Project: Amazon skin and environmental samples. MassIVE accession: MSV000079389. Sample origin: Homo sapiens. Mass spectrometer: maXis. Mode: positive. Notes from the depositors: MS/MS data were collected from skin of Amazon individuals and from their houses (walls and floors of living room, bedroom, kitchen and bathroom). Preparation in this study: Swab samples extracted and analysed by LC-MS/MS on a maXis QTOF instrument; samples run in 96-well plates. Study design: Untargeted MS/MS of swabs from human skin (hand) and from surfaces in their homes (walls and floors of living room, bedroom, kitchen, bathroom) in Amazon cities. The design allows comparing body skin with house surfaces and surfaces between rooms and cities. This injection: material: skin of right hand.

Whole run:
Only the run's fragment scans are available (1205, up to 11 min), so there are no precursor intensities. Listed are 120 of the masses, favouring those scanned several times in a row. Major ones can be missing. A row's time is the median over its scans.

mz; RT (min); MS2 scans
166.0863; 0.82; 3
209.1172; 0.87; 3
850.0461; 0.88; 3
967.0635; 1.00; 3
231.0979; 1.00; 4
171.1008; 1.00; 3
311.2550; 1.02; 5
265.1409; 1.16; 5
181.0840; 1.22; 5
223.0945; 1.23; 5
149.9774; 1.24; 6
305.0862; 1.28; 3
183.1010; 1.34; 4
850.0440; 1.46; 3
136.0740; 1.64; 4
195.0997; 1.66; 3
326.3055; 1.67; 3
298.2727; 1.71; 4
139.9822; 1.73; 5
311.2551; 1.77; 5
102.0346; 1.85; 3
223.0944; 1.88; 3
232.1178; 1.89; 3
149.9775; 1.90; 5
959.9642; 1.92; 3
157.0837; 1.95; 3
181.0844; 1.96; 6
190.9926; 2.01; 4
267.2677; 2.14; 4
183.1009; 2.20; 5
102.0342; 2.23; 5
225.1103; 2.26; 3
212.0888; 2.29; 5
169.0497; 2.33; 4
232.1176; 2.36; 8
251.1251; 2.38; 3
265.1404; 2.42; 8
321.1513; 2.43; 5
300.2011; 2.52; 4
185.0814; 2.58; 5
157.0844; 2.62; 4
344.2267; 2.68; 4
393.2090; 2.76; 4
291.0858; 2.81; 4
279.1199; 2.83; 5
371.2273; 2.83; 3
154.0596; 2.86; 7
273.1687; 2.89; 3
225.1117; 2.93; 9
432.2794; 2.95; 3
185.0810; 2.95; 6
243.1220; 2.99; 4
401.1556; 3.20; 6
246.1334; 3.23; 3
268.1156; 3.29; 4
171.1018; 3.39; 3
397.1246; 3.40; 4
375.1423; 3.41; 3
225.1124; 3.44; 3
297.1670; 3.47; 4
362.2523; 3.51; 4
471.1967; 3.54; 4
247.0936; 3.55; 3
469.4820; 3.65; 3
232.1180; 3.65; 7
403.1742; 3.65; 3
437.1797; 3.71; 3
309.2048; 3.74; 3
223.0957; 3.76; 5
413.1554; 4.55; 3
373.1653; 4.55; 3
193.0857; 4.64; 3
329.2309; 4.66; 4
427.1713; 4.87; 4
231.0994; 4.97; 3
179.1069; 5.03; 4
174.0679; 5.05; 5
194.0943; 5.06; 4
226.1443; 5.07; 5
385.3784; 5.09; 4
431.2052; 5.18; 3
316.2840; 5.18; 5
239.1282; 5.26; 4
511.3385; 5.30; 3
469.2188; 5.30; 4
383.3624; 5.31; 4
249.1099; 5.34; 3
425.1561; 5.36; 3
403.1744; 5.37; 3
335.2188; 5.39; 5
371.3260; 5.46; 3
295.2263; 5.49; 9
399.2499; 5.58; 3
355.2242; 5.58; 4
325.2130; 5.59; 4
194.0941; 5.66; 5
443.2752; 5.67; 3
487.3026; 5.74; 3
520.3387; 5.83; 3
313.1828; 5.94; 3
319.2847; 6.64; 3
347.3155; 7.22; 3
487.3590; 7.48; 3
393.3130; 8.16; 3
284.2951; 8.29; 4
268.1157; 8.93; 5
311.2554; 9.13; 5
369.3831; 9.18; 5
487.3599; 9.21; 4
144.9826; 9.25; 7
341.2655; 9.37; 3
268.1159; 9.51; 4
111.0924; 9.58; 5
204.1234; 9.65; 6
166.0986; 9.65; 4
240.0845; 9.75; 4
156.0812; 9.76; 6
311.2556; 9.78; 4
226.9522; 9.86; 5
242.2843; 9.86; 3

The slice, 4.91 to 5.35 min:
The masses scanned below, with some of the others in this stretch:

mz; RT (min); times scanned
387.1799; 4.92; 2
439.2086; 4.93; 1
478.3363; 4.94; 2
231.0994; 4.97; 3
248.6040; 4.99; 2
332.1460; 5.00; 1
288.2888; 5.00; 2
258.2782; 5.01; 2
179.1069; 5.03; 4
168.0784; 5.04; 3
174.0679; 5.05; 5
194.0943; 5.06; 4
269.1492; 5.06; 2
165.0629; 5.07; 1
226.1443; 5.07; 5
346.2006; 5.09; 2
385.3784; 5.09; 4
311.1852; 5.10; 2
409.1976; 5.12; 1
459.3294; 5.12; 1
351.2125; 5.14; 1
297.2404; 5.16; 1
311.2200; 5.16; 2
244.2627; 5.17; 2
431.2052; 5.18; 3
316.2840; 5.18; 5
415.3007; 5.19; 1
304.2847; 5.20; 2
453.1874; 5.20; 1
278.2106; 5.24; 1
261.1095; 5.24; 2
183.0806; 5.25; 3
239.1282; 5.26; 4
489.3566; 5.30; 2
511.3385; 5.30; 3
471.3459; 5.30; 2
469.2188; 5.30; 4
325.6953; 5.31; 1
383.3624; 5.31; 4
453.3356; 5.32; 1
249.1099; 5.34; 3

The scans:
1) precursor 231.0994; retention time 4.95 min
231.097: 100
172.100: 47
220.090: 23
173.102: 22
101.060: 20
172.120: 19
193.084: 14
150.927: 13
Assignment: Ion formula probably C12H16NaO3+. Another ion of the same compound would help confirm this.

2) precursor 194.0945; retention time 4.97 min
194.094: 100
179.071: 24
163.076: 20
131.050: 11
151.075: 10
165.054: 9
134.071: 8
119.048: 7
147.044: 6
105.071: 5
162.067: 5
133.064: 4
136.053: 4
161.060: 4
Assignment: Likely calcium adduct ion: CaC5H18N2O3+.

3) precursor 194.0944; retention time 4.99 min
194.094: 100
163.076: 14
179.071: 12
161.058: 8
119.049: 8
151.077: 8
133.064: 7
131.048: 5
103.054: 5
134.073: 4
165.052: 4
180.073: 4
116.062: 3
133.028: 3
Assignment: Likely calcium adduct ion: CaC5H18N2O3+.

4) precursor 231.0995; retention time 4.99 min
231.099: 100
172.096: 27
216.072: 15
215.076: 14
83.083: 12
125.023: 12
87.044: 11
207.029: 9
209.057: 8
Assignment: Ion formula C12H16NaO3+; adduct and structure open. Another ion of the same compound would help confirm this.

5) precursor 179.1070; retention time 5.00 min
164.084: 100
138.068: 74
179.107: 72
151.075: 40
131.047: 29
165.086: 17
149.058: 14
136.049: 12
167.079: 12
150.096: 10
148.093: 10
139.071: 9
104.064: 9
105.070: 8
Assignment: C11H15O2+; most likely C11H14O2 as [M+H]+. No structure assigned. A better scan would help confirm this.
Annotated peaks:
- 179.107 C11H15O2+ precursor
- 164.084 C10H12O2+•
- 151.075 C9H11O2+ loss of C2H4
- 138.068 C8H10O2+•
- 105.070 C8H9+ loss of C3H6O2
Chance of each structure for C11H14O2 [M+H]+:
- Methyl eugenol, C=CCc1ccc(OC)c(OC)c1 41%
- 2-Allyl-1,4-dimethoxybenzene, C=CCc1cc(OC)ccc1OC 5%
- 3-methyleugenol, C=CCc1ccc(O)c(OC)c1C 4%
- not listed 50%

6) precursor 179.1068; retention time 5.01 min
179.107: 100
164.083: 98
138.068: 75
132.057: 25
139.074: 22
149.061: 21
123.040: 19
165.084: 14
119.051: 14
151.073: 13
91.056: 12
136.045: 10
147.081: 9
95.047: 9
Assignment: C11H15O2+; most likely C11H14O2 as [M+H]+. No structure assigned. A better scan would help confirm this.
Annotated peaks:
- 179.107 C11H15O2+ precursor
- 164.083 C10H12O2+•
- 149.061 C9H9O2+ loss of C2H6
- 147.081 C10H11O+ loss of CH4O
- 139.074 C8H11O2+ loss of C3H4
- 138.068 C8H10O2+•
- 132.057 C9H8O+•
Chance of each structure for C11H14O2 [M+H]+:
- Methyl eugenol, C=CCc1ccc(OC)c(OC)c1 41%
- 2-Allyl-1,4-dimethoxybenzene, C=CCc1cc(OC)ccc1OC 5%
- 3-methyleugenol, C=CCc1ccc(O)c(OC)c1C 4%
- not listed 50%

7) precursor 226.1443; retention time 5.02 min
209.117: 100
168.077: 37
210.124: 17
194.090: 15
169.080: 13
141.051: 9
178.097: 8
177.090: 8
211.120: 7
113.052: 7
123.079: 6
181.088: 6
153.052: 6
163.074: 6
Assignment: Ion formula C12H20NO3+; adduct and structure open. A better scan would help confirm this.
Annotated peaks:
- 210.124 C12H18O3+•
- 209.117 C12H17O3+ loss of NH3

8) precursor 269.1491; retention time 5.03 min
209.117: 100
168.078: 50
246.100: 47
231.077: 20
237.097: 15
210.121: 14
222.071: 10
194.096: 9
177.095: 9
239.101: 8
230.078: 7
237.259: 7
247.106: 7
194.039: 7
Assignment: Ion formula probably C13H21N2O4+.
Annotated peaks:
- 239.101 C11H15N2O4+ loss of C2H6
- 209.117 C12H17O3+ loss of CH4N2O
- 168.078 C9H12O3+•

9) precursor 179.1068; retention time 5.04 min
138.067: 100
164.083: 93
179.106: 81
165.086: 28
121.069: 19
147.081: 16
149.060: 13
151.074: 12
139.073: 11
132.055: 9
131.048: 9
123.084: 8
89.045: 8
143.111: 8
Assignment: C11H15O2+; most likely C11H14O2 as [M+H]+. No structure assigned. A better scan would help confirm this.
Annotated peaks:
- 179.106 C11H15O2+ precursor
- 164.083 C10H12O2+•
- 149.060 C9H9O2+ loss of C2H6
- 147.081 C10H11O+ loss of CH4O
- 138.067 C8H10O2+•
- 131.048 C9H7O+
Chance of each structure for C11H14O2 [M+H]+:
- Methyl eugenol, C=CCc1ccc(OC)c(OC)c1 21%
- 2-cyclopropyl-1,3-dimethoxybenzene, COc1cccc(OC)c1C1CC1 7%
- 3-(3,5-dimethoxyphenyl)-1-propene, C=CCc1cc(OC)cc(OC)c1 6%
- 3-methyleugenol, C=CCc1ccc(O)c(OC)c1C 4%
- not listed 62%

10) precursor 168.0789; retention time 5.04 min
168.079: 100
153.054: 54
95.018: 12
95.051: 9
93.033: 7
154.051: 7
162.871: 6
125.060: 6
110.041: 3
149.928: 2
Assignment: Ranked ion formulas (unconfirmed): C5H15NO3P+, score 0.20. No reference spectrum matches.

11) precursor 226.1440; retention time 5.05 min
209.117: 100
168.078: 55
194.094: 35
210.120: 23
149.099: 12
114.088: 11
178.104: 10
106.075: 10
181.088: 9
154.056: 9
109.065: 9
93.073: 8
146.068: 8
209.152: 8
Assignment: Ion formula C12H20NO3+; adduct and structure open. A better scan would help confirm this.
Annotated peaks:
- 209.117 C12H17O3+ loss of NH3
- 194.094 C11H14O3+•
- 168.078 C9H12O3+•
- 109.065 C7H9O+

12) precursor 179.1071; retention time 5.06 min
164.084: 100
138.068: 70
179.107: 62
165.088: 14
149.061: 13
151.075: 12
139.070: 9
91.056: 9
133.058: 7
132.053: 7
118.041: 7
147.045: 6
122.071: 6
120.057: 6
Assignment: C11H15O2+; most likely C11H14O2 as [M+H]+. No structure assigned. A better scan would help confirm this.
Annotated peaks:
- 179.107 C11H15O2+ precursor
- 164.084 C10H12O2+•
- 151.075 C9H11O2+ loss of C2H4
- 138.068 C8H10O2+•
Chance of each structure for C11H14O2 [M+H]+:
- Methyl eugenol, C=CCc1ccc(OC)c(OC)c1 21%
- 2-cyclopropyl-1,3-dimethoxybenzene, COc1cccc(OC)c1C1CC1 7%
- 3-(3,5-dimethoxyphenyl)-1-propene, C=CCc1cc(OC)cc(OC)c1 6%
- 3-methyleugenol, C=CCc1ccc(O)c(OC)c1C 4%
- not listed 62%

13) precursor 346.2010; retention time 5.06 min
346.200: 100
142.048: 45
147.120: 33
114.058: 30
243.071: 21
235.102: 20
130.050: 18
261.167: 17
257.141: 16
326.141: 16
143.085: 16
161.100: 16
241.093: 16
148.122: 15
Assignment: Fragments with one fitting formula: 130.050 C5H8NO3+. Formula: undetermined. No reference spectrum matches.

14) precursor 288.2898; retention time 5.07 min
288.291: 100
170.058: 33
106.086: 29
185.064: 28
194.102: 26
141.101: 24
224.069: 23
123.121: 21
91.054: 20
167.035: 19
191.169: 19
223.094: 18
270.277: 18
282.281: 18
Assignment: Ion formula probably C17H38NO2+. Some main peaks are unassigned, so the spectrum may be mixed.

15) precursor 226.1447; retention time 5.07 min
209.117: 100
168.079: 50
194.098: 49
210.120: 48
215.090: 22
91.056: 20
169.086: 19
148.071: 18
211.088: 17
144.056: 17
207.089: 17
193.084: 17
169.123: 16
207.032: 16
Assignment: Ion formula C12H20NO3+; adduct and structure open. Some main peaks are unassigned, so the spectrum may be mixed.

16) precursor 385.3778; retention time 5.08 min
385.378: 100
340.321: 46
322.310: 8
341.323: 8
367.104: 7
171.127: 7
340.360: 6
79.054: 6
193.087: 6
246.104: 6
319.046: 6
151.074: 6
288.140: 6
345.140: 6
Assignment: Neutral losses: C2H7N to 340.321. Fragments with one fitting formula: 79.054 C6H7+. Ranked ion formulas (unconfirmed): C23H49N2O2+, score 0.16. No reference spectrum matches.

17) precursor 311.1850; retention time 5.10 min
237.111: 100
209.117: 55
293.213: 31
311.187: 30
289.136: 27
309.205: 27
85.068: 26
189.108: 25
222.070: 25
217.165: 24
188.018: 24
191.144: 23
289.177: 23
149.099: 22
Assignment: Ion formula probably C17H27O5+. The call may need more than this one scan. Some main peaks are unassigned, so the spectrum may be mixed.

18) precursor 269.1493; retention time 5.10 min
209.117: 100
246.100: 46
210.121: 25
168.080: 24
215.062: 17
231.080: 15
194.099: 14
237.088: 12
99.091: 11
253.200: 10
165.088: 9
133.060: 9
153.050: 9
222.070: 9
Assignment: Ion formula probably C13H21N2O4+.
Annotated peaks:
- 209.117 C12H17O3+ loss of CH4N2O
- 168.080 C12H10N+
- 133.060 C4H9N2O3+
- 99.091 C5H11N2+

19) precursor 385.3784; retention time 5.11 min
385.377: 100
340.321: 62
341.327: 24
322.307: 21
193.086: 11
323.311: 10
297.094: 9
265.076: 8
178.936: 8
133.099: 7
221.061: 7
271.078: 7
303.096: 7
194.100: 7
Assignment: Neutral losses: C2H7N to 340.321. Formula: undetermined. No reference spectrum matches.

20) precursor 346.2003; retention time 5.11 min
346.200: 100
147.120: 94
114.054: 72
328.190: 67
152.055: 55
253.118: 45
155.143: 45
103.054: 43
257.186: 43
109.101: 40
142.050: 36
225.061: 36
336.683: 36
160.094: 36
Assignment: Neutral losses: H2O to 328.190. Fragments with one fitting formula: 142.050 C6H8NO3+, 109.101 C8H13+, 103.054 C8H7+. Formula: undetermined. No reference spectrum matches.

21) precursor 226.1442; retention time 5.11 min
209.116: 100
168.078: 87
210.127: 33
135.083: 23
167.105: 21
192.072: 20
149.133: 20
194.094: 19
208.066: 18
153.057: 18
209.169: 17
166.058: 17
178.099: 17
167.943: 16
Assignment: Ion formula C12H20NO3+; adduct and structure open.

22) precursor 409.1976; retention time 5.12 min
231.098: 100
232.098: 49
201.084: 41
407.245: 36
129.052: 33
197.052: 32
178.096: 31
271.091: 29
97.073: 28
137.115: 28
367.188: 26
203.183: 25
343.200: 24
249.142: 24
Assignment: Neutral losses: C2H2O to 367.188. Formula: undetermined. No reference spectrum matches.

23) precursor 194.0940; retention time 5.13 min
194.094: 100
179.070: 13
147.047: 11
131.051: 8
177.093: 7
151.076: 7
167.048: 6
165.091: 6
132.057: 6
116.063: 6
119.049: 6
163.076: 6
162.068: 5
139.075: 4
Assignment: Neutral losses: CH4O to 162.068. Fragments with one fitting formula: 151.076 C9H11O2+. Formula: undetermined. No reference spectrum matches.

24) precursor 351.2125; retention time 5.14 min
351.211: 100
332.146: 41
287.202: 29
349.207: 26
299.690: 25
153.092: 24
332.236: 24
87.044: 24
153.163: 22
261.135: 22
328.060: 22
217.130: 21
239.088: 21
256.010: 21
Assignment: Fragments with one fitting formula: 153.163 C11H21+, 87.044 C4H7O2+. Formula: undetermined. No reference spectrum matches.

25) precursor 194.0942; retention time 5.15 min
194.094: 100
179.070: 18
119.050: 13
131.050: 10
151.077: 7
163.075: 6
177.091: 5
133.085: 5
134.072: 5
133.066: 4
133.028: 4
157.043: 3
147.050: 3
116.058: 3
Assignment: Neutral losses: C2H4O2 to 134.072. Formula: undetermined. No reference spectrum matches.

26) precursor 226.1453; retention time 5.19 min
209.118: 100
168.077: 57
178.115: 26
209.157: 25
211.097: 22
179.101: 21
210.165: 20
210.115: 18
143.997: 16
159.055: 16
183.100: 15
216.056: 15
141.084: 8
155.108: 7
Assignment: Ion formula C12H20NO3+; adduct and structure open. A better scan would help confirm this.

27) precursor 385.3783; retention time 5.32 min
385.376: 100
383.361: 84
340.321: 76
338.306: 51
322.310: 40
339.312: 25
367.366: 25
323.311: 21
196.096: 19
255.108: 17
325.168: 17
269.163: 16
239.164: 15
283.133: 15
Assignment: Neutral losses: H2O to 367.366, C2H7N to 340.321. Ranked ion formulas (unconfirmed): C23H49N2O2+, score 0.42. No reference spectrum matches.

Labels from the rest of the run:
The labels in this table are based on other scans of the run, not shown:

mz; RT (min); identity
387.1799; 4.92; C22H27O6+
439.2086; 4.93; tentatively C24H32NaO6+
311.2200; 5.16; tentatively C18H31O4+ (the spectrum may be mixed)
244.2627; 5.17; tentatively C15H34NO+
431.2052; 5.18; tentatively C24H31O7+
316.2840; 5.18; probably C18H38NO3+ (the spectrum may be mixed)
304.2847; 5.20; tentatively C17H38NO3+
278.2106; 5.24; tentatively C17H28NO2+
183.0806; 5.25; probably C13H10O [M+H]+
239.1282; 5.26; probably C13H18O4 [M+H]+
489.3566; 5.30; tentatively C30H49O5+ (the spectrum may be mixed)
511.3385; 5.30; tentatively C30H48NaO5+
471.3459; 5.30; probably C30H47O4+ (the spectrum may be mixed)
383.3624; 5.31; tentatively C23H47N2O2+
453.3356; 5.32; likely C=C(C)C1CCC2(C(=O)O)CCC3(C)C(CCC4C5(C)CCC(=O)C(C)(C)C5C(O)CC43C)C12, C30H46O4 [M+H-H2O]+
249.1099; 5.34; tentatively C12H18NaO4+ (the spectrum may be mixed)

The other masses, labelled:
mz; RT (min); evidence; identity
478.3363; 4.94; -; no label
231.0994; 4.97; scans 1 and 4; tentatively C12H16NaO3+
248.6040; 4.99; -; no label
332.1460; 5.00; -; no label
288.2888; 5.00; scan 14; tentatively C17H38NO2+ (the spectrum may be mixed)
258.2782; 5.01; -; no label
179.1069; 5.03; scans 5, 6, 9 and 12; probably C11H14O2 [M+H]+
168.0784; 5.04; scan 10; no label
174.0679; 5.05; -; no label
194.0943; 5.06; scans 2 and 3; probably a calcium adduct ion
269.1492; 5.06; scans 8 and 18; tentatively C13H21N2O4+
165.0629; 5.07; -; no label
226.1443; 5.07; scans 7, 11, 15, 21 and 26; probably C12H20NO3+
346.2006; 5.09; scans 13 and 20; no label
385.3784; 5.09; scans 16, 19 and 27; no label
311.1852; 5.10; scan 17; tentatively C17H27O5+ (the spectrum may be mixed)
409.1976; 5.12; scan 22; no label
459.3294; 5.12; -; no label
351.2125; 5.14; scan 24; no label
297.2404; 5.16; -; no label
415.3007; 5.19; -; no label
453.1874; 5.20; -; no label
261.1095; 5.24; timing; probably [M+Na]+ of the molecule that gives 239.1282 (C13H18O4)
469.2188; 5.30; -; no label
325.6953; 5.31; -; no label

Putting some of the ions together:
- At 5.26 min, 2 masses probably come from one molecule, C13H18O4: 239.1282 [M+H]+ and 261.1095 [M+Na]+.